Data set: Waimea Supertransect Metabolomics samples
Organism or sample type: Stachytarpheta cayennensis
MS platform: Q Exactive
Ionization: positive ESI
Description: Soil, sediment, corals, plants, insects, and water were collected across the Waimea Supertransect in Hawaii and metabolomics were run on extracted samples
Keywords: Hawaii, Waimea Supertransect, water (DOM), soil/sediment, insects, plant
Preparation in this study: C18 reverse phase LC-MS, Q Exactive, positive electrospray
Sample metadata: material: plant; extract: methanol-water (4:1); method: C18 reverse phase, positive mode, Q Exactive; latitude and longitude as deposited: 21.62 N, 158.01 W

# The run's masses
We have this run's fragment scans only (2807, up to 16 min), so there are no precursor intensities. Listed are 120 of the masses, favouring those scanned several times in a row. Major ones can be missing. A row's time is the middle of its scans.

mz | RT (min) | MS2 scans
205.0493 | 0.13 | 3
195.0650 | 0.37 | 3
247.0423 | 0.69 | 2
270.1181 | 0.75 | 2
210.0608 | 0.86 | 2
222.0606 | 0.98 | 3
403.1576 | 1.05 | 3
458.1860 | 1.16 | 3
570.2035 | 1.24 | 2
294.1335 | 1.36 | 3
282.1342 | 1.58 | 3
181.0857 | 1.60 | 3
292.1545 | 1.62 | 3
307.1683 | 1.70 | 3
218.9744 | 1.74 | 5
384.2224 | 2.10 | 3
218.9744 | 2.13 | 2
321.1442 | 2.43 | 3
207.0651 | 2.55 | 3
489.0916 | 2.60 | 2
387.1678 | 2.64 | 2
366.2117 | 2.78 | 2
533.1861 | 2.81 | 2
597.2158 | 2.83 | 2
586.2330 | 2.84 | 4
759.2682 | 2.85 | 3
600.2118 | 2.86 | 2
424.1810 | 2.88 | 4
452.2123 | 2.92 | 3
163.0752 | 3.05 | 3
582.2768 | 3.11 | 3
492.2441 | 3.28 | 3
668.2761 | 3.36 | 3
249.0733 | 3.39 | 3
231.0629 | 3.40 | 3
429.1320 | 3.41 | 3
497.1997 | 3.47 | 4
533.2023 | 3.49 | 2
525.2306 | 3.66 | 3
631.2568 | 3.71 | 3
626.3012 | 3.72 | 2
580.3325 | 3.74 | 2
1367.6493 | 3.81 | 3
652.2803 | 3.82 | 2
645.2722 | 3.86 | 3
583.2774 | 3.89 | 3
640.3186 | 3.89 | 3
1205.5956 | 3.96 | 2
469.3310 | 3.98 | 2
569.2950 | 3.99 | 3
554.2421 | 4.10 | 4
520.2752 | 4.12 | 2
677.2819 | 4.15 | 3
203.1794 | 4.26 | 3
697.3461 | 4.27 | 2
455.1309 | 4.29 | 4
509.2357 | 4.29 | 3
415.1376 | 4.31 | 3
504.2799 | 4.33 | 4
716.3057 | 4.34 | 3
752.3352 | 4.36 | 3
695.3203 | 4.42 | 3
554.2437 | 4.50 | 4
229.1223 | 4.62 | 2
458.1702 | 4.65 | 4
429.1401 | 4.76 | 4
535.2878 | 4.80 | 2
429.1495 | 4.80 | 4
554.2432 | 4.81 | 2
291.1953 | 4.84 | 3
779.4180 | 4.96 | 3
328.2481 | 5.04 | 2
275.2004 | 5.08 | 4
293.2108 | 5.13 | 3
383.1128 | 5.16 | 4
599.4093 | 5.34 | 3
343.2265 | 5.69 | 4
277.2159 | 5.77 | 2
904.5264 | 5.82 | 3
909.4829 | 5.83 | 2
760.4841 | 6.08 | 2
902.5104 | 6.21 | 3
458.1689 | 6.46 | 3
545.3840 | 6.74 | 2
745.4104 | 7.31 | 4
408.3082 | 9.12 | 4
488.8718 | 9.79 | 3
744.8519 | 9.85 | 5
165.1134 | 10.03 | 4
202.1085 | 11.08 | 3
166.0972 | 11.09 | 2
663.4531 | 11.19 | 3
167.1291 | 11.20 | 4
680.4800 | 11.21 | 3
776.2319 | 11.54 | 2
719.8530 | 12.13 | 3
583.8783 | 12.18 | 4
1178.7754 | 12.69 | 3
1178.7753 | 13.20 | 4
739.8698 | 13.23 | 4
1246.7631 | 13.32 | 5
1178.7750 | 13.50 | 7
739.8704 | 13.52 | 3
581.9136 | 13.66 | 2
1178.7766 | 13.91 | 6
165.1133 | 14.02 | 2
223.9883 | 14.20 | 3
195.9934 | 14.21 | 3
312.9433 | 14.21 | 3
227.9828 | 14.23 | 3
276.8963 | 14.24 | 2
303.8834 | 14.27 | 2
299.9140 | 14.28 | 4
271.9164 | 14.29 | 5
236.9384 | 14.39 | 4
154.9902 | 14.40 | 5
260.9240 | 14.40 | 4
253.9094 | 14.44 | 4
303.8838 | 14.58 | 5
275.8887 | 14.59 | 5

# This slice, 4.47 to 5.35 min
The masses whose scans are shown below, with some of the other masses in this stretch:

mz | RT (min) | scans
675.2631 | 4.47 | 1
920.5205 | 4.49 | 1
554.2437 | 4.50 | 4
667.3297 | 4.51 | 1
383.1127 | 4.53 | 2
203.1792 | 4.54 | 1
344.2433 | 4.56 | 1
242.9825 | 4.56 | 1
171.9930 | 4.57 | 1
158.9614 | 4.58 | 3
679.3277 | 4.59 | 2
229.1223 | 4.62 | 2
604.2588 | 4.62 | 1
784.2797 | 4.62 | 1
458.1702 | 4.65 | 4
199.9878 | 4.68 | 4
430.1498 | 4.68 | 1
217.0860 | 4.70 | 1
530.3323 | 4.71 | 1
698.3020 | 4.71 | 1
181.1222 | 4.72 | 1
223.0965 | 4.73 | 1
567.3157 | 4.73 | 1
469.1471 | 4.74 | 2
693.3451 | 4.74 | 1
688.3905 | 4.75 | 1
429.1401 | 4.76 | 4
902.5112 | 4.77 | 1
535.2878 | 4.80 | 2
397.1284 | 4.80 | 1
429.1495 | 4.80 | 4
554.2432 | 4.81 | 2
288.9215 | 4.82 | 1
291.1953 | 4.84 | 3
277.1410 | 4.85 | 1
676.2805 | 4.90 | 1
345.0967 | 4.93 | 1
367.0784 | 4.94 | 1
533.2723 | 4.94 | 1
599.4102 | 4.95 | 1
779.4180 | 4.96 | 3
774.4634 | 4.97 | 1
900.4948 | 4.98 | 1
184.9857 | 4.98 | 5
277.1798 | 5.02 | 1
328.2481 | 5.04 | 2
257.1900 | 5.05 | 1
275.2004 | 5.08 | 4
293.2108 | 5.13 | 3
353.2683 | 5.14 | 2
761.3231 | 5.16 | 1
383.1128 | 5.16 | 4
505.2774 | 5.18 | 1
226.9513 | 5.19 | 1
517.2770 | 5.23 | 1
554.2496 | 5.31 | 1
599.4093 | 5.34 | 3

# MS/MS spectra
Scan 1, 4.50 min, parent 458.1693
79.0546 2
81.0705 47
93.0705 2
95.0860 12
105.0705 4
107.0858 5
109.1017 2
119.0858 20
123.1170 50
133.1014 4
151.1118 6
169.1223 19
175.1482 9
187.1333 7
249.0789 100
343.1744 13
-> By mass alone: 169.1223 C10H17O2+, 151.1118 C10H15O+, 123.1170 C9H15+, 119.0858 C9H11+, 95.0860 C7H11+, 81.0705 C6H9+. No confident formula. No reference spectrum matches.

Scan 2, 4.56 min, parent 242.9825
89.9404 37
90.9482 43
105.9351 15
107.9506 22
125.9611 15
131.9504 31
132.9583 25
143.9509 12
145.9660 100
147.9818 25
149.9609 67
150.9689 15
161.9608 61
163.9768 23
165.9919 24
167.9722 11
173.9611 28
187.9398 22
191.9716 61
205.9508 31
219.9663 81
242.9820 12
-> Reads as inorganic or metal-containing ion. Confidence 0.80.

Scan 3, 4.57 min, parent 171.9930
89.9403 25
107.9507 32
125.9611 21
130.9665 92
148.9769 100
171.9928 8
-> Reads as inorganic or metal-containing ion. Confidence 0.80.

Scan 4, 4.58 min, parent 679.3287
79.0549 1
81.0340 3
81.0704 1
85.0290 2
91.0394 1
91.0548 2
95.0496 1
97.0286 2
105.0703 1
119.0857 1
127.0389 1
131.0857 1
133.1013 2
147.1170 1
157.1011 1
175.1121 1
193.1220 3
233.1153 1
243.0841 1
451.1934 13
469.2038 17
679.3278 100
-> Best ion formula, uncertain: C33H52NaO13+. Confidence 0.59.
Peak formulas, by exact mass: 679.3278 precursor | 469.2038 C21H34NaO10+ | 451.1934 C21H32NaO9+ | 243.0841 C9H16NaO6+ | 233.1153 C12H18NaO3+ | 193.1220 C12H17O2+ | 175.1121 C12H15O+ | 157.1011 C12H13+ | 147.1170 C11H15+ | 133.1013 C10H13+ | 131.0857 C10H11+ | 127.0389 C6H7O3+ | 119.0857 C9H11+ | 105.0703 C8H9+ | 97.0286 C5H5O2+ | 95.0496 C6H7O+ | 91.0548 C7H7+ | 91.0394 C3H7O3+ | 85.0290 C4H5O2+ | 81.0704 C6H9+ | 81.0340 C5H5O+ | 79.0549 C6H7+

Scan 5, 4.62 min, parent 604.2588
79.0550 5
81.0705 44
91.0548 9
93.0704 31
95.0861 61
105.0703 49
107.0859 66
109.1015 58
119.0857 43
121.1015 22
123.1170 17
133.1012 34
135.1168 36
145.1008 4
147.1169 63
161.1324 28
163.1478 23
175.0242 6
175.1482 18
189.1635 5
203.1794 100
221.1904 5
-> Ion C27H42NO14+, likely [M+NH4]+ of C27H38O14; structure open. Confidence 0.78.
Peak formulas, by exact mass: 221.1904 C15H25O+ | 203.1794 C15H23+ | 189.1635 C14H21+ | 175.1482 C13H19+ | 175.0242 C6H7O6+ | 163.1478 C12H19+ | 161.1324 C12H17+ | 147.1169 C11H15+ | 135.1168 C10H15+ | 133.1012 C10H13+ | 123.1170 C9H15+ | 121.1015 C9H13+ | 119.0857 C9H11+ | 109.1015 C8H13+ | 107.0859 C8H11+ | 105.0703 C8H9+ | 95.0861 C7H11+ | 93.0704 C7H9+ | 91.0548 C7H7+ | 81.0705 C6H9+ | 79.0550 C6H7+

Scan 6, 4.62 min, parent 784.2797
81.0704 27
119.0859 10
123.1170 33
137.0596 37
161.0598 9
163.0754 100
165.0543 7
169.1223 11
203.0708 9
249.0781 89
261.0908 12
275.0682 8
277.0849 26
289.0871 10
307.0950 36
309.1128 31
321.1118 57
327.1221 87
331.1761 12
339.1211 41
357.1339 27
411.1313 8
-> By mass alone: 169.1223 C10H17O2+, 123.1170 C9H15+, 119.0859 C9H11+, 81.0704 C6H9+. No confident formula. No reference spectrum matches.

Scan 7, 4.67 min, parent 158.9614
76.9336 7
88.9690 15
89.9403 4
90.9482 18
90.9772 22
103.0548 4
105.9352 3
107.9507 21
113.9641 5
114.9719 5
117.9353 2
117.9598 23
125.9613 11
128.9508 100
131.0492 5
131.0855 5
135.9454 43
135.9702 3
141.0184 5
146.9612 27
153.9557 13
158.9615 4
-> Reads as salt cluster ion. Confidence 0.80.

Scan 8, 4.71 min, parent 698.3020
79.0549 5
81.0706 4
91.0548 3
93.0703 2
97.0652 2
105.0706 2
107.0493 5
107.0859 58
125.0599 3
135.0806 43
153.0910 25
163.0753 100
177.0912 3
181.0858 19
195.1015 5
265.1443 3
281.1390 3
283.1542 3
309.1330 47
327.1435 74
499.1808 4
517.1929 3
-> Best ion formula, uncertain: C33H48NO15+. Confidence 0.66.
Peak formulas, by exact mass: 327.1435 C16H23O7+ | 309.1330 C16H21O6+ | 195.1015 C11H15O3+ | 181.0858 C10H13O3+ | 163.0753 C10H11O2+ | 153.0910 C9H13O2+ | 135.0806 C9H11O+ | 107.0859 C8H11+ | 107.0493 C7H7O+ | 81.0706 C6H9+ | 79.0549 C6H7+

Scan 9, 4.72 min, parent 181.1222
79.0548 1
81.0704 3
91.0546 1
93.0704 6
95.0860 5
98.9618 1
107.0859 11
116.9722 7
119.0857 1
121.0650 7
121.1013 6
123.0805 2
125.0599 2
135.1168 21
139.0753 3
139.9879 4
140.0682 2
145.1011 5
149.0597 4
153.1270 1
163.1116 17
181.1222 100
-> [M+H]+ of C11H16O2, probably Dihydroactinidiolide, CC1(C)CCCC2(C)OC(=O)C=C12. Confidence 0.82.
Structure candidates for C11H16O2 [M+H]+, most likely first: Dihydroactinidiolide, CC1(C)CCCC2(C)OC(=O)C=C12 0.82 | not listed 0.18
Peak formulas, by exact mass: 181.1222 precursor | 163.1116 C11H15O+ (loss of H2O) | 153.1270 C10H17O+ (loss of CO) | 145.1011 C11H13+ (loss of 2 H2O) | 139.0753 C8H11O2+ (loss of C3H6) | 135.1168 C10H15+ (loss of CH2O2) | 125.0599 C7H9O2+ (loss of C4H8) | 123.0805 C8H11O+ (loss of C3H6O) | 121.1013 C9H13+ (loss of C2H4O2) | 121.0650 C8H9O+ (loss of C3H8O) | 119.0857 C9H11+ (loss of C2H6O2) | 107.0859 C8H11+ (loss of C3H6O2) | 95.0860 C7H11+ (loss of C4H6O2) | 93.0704 C7H9+ (loss of C4H8O2) | 91.0546 C7H7+ (loss of C4H10O2) | 81.0704 C6H9+ (loss of C5H8O2) | 79.0548 C6H7+ (loss of C5H10O2)

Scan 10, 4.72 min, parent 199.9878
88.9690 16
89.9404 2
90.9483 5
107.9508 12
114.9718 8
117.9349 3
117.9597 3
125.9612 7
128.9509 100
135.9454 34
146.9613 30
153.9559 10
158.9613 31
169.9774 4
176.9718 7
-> Reads as inorganic or metal-containing ion. Confidence 0.80.

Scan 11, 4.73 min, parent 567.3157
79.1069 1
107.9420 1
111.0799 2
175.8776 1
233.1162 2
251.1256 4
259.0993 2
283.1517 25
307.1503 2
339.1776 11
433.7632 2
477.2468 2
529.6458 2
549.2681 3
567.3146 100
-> Ion C28H48NaO10+, likely [M+Na]+ of C28H48O10; structure open. This scan alone may not settle the call. Confidence 0.74.
Peak formulas, by exact mass: 567.3146 precursor | 477.2468 C24H38NaO8+ (loss of C4H10O2) | 339.1776 C16H28NaO6+ | 283.1517 C13H24NaO5+ | 251.1256 C12H20NaO4+ | 111.0799 C7H11O+

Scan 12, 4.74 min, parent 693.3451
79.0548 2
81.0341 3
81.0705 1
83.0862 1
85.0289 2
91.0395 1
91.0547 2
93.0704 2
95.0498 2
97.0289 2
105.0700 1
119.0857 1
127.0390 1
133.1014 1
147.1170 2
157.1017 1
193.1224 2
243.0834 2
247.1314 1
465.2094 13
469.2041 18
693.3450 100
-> Best ion formula, uncertain: C34H54NaO13+. Confidence 0.63.
Peak formulas, by exact mass: 693.3450 precursor | 469.2041 C21H34NaO10+ | 465.2094 C22H34NaO9+ | 247.1314 C13H20NaO3+ | 243.0834 C9H16NaO6+ | 193.1224 C12H17O2+ | 157.1017 C12H13+ | 147.1170 C11H15+ | 133.1014 C10H13+ | 127.0390 C6H7O3+ | 119.0857 C9H11+ | 105.0700 C8H9+ | 97.0289 C5H5O2+ | 95.0498 C6H7O+ | 93.0704 C7H9+ | 91.0547 C7H7+ | 91.0395 C3H7O3+ | 85.0289 C4H5O2+ | 83.0862 C6H11+ | 81.0705 C6H9+ | 81.0341 C5H5O+ | 79.0548 C6H7+

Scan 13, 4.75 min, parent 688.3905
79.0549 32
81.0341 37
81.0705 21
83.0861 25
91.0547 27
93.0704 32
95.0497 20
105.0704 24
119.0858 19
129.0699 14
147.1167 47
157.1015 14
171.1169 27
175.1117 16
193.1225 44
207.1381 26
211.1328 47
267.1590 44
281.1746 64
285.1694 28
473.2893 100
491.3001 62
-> Ion C34H58NO13+, likely [M+NH4]+ of C34H54O13; structure open. Confidence 0.88.
Peak formulas, by exact mass: 491.3001 C28H43O7+ (loss of C6H15NO6) | 285.1694 C15H25O5+ | 281.1746 C16H25O4+ | 267.1590 C15H23O4+ | 211.1328 C12H19O3+ | 207.1381 C13H19O2+ | 193.1225 C12H17O2+ | 175.1117 C12H15O+ | 171.1169 C13H15+ | 157.1015 C12H13+ | 147.1167 C11H15+ | 129.0699 C10H9+ | 119.0858 C9H11+ | 105.0704 C8H9+ | 95.0497 C6H7O+ | 93.0704 C7H9+ | 91.0547 C7H7+ | 83.0861 C6H11+ | 81.0705 C6H9+ | 81.0341 C5H5O+ | 79.0549 C6H7+

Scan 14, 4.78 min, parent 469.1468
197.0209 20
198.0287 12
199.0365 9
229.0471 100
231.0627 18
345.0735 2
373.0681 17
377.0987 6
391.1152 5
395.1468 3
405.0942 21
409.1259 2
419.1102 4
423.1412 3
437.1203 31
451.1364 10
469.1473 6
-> Best ion formula, uncertain: C23H26NaO9+. May be an in-source fragment. Confidence 0.72.
Peak formulas, by exact mass: 469.1473 precursor | 451.1364 C23H24NaO8+ (loss of H2O) | 437.1203 C22H22NaO8+ (loss of CH4O) | 391.1152 C21H20NaO6+ (loss of C2H6O3) | 231.0627 C11H12NaO4+ | 229.0471 C11H10NaO4+ | 199.0365 C10H8NaO3+ | 198.0287 C10H7NaO3+• | 197.0209 C10H6NaO3+

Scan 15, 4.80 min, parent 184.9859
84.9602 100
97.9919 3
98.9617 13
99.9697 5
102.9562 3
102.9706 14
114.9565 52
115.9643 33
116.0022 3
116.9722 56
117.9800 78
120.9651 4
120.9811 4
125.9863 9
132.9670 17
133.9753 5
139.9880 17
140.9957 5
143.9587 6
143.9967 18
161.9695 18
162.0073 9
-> Reads as inorganic or metal-containing ion. Confidence 0.80.

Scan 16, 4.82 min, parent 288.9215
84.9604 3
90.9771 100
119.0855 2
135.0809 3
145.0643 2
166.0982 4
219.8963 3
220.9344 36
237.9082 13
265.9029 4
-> Reads as inorganic or metal-containing ion. Confidence 0.80.

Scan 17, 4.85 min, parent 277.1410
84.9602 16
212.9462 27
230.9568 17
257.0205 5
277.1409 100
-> Ion formula C14H22NaO4+; adduct and structure open. Another ion of the same compound would help confirm this.

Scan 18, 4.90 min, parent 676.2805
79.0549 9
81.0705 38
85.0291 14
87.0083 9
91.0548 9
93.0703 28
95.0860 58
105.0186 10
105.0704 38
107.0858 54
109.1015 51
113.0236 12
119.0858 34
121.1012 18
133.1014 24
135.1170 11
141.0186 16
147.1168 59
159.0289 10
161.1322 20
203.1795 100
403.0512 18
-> Ion C30H46NO16+, likely [M+NH4]+ of C30H42O16; structure open. Confidence 0.83.
Peak formulas, by exact mass: 403.0512 C15H15O13+ | 203.1795 C15H23+ | 161.1322 C12H17+ | 159.0289 C6H7O5+ | 147.1168 C11H15+ | 141.0186 C6H5O4+ | 135.1170 C10H15+ | 133.1014 C10H13+ | 121.1012 C9H13+ | 119.0858 C9H11+ | 113.0236 C5H5O3+ | 109.1015 C8H13+ | 107.0858 C8H11+ | 105.0704 C8H9+ | 105.0186 C3H5O4+ | 95.0860 C7H11+ | 93.0703 C7H9+ | 91.0548 C7H7+ | 87.0083 C3H3O3+ | 85.0291 C4H5O2+ | 81.0705 C6H9+ | 79.0549 C6H7+

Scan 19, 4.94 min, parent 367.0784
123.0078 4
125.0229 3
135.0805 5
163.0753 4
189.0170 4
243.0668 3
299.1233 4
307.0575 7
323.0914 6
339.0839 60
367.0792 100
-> Ion C18H16NaO7+, likely [M+Na]+ of C18H16O7; structure open. Confidence 0.85.
Peak formulas, by exact mass: 367.0792 precursor | 339.0839 C17H16NaO6+ (loss of CO) | 307.0575 C16H12NaO5+ (loss of C2H4O2) | 189.0170 C8H6NaO4+ (loss of C10H10O3) | 163.0753 C10H11O2+ | 135.0805 C9H11O+ | 125.0229 C6H5O3+

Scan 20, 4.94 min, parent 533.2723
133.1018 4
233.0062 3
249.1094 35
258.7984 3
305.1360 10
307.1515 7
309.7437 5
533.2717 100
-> Ion C27H42NaO9+, likely [M+Na]+ of C27H42O9; structure open. Confidence 0.87.
Peak formulas, by exact mass: 533.2717 precursor | 307.1515 C15H24NaO5+ | 305.1360 C15H22NaO5+ | 249.1094 C12H18NaO4+ | 233.0062 C9H6NaO6+ | 133.1018 C10H13+

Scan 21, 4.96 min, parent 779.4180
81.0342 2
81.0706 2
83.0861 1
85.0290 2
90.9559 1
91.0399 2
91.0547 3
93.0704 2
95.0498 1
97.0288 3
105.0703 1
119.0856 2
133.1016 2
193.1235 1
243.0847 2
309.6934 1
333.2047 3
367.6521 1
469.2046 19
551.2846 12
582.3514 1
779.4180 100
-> Best ion formula, uncertain: C39H64NaO14+. Confidence 0.72.
Peak formulas, by exact mass: 779.4180 precursor | 469.2046 C21H34NaO10+ | 333.2047 C18H30NaO4+ | 243.0847 C9H16NaO6+ | 193.1235 C12H17O2+ | 133.1016 C10H13+ | 119.0856 C9H11+ | 105.0703 C8H9+ | 97.0288 C5H5O2+ | 95.0498 C6H7O+ | 93.0704 C7H9+ | 91.0547 C7H7+ | 91.0399 C3H7O3+ | 85.0290 C4H5O2+ | 83.0861 C6H11+ | 81.0706 C6H9+ | 81.0342 C5H5O+

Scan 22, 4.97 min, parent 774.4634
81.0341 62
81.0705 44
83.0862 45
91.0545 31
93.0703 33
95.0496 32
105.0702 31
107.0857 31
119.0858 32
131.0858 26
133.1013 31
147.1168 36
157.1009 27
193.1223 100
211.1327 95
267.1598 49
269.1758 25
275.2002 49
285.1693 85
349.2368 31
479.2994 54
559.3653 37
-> Ion C39H68NO14+, likely [M+NH4]+ of C39H64O14; structure open. Confidence 0.79.
Peak formulas, by exact mass: 479.2994 C27H43O7+ | 349.2368 C21H33O4+ | 285.1693 C15H25O5+ | 275.2002 C18H27O2+ | 269.1758 C15H25O4+ | 267.1598 C15H23O4+ | 211.1327 C12H19O3+ | 193.1223 C12H17O2+ | 157.1009 C12H13+ | 147.1168 C11H15+ | 133.1013 C10H13+ | 131.0858 C10H11+ | 119.0858 C9H11+ | 107.0857 C8H11+ | 105.0702 C8H9+ | 95.0496 C6H7O+ | 93.0703 C7H9+ | 91.0545 C7H7+ | 83.0862 C6H11+ | 81.0705 C6H9+ | 81.0341 C5H5O+

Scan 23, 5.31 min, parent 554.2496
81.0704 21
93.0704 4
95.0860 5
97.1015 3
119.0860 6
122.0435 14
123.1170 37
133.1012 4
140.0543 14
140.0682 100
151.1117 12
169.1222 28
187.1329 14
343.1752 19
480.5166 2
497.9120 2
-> By mass alone: 169.1222 C10H17O2+, 151.1117 C10H15O+, 123.1170 C9H15+, 119.0860 C9H11+, 95.0860 C7H11+, 81.0704 C6H9+. No confident formula. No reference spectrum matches.

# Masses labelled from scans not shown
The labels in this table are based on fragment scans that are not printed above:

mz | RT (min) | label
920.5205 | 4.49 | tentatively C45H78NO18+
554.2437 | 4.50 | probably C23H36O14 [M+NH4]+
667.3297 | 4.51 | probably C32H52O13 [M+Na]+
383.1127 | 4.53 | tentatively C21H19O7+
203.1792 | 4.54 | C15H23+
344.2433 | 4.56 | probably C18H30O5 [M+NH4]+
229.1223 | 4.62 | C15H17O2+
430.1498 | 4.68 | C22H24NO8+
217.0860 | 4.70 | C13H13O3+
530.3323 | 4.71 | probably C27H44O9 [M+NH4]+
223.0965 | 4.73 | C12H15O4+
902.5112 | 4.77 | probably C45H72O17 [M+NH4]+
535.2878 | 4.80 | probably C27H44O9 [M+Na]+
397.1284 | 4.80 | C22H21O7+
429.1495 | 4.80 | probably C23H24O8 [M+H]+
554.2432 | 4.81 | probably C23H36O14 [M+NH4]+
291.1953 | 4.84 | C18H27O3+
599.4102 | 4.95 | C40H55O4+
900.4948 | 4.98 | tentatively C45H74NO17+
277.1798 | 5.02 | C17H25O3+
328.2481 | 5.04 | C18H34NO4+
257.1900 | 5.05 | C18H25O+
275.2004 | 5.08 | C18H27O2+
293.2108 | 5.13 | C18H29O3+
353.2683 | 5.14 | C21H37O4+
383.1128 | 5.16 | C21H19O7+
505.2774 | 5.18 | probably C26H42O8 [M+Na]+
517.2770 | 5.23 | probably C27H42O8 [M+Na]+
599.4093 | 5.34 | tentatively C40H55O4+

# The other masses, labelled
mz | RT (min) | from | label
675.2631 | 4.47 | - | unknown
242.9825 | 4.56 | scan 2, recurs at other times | probably an inorganic or metal-containing ion (perhaps background, or a peak's tail)
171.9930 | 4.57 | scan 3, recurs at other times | probably an inorganic or metal-containing ion (perhaps background, or a peak's tail)
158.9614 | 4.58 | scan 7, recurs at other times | probably a salt cluster ion (perhaps background, or a peak's tail)
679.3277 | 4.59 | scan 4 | tentatively C33H52NaO13+
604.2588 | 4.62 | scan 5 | probably C27H38O14 [M+NH4]+
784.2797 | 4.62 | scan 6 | unknown
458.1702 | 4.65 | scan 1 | unknown
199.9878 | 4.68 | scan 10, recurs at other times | probably an inorganic or metal-containing ion (perhaps background, or a peak's tail)
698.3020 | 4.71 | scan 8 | tentatively C33H48NO15+
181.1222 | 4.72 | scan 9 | likely Dihydroactinidiolide, C11H16O2 [M+H]+
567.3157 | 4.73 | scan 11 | probably C28H48O10 [M+Na]+
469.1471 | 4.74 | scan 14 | tentatively C23H26NaO9+
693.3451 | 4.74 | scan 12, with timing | probably [M+Na]+ of the molecule that gives 688.3905 (C34H54O13)
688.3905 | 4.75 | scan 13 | probably C34H54O13 [M+NH4]+
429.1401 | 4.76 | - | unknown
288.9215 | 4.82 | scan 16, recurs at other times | probably an inorganic or metal-containing ion (perhaps background, or a peak's tail)
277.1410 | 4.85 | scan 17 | probably C14H22NaO4+
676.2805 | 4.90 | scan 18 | probably C30H42O16 [M+NH4]+
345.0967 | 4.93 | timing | probably [M+H]+ of the molecule that gives 367.0784 (C18H16O7)
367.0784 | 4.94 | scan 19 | probably C18H16O7 [M+Na]+
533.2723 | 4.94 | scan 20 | probably C27H42O9 [M+Na]+
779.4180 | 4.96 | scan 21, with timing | probably [M+Na]+ of the molecule that gives 774.4634 (C39H64O14)
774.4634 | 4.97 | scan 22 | probably C39H64O14 [M+NH4]+
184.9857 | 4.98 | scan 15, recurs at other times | probably an inorganic or metal-containing ion (perhaps background, or a peak's tail)
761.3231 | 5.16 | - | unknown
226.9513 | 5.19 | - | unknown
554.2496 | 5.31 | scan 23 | unknown

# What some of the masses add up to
- At 4.75 min, 2 masses probably come from one molecule, C34H54O13: 688.3905 [M+NH4]+ and 693.3451 [M+Na]+.
- At 4.94 min, 2 masses probably come from one molecule, C18H16O7: 367.0784 [M+Na]+ and 345.0967 [M+H]+.
- At 4.97 min, 2 masses probably come from one molecule, C39H64O14: 774.4634 [M+NH4]+ and 779.4180 [M+Na]+.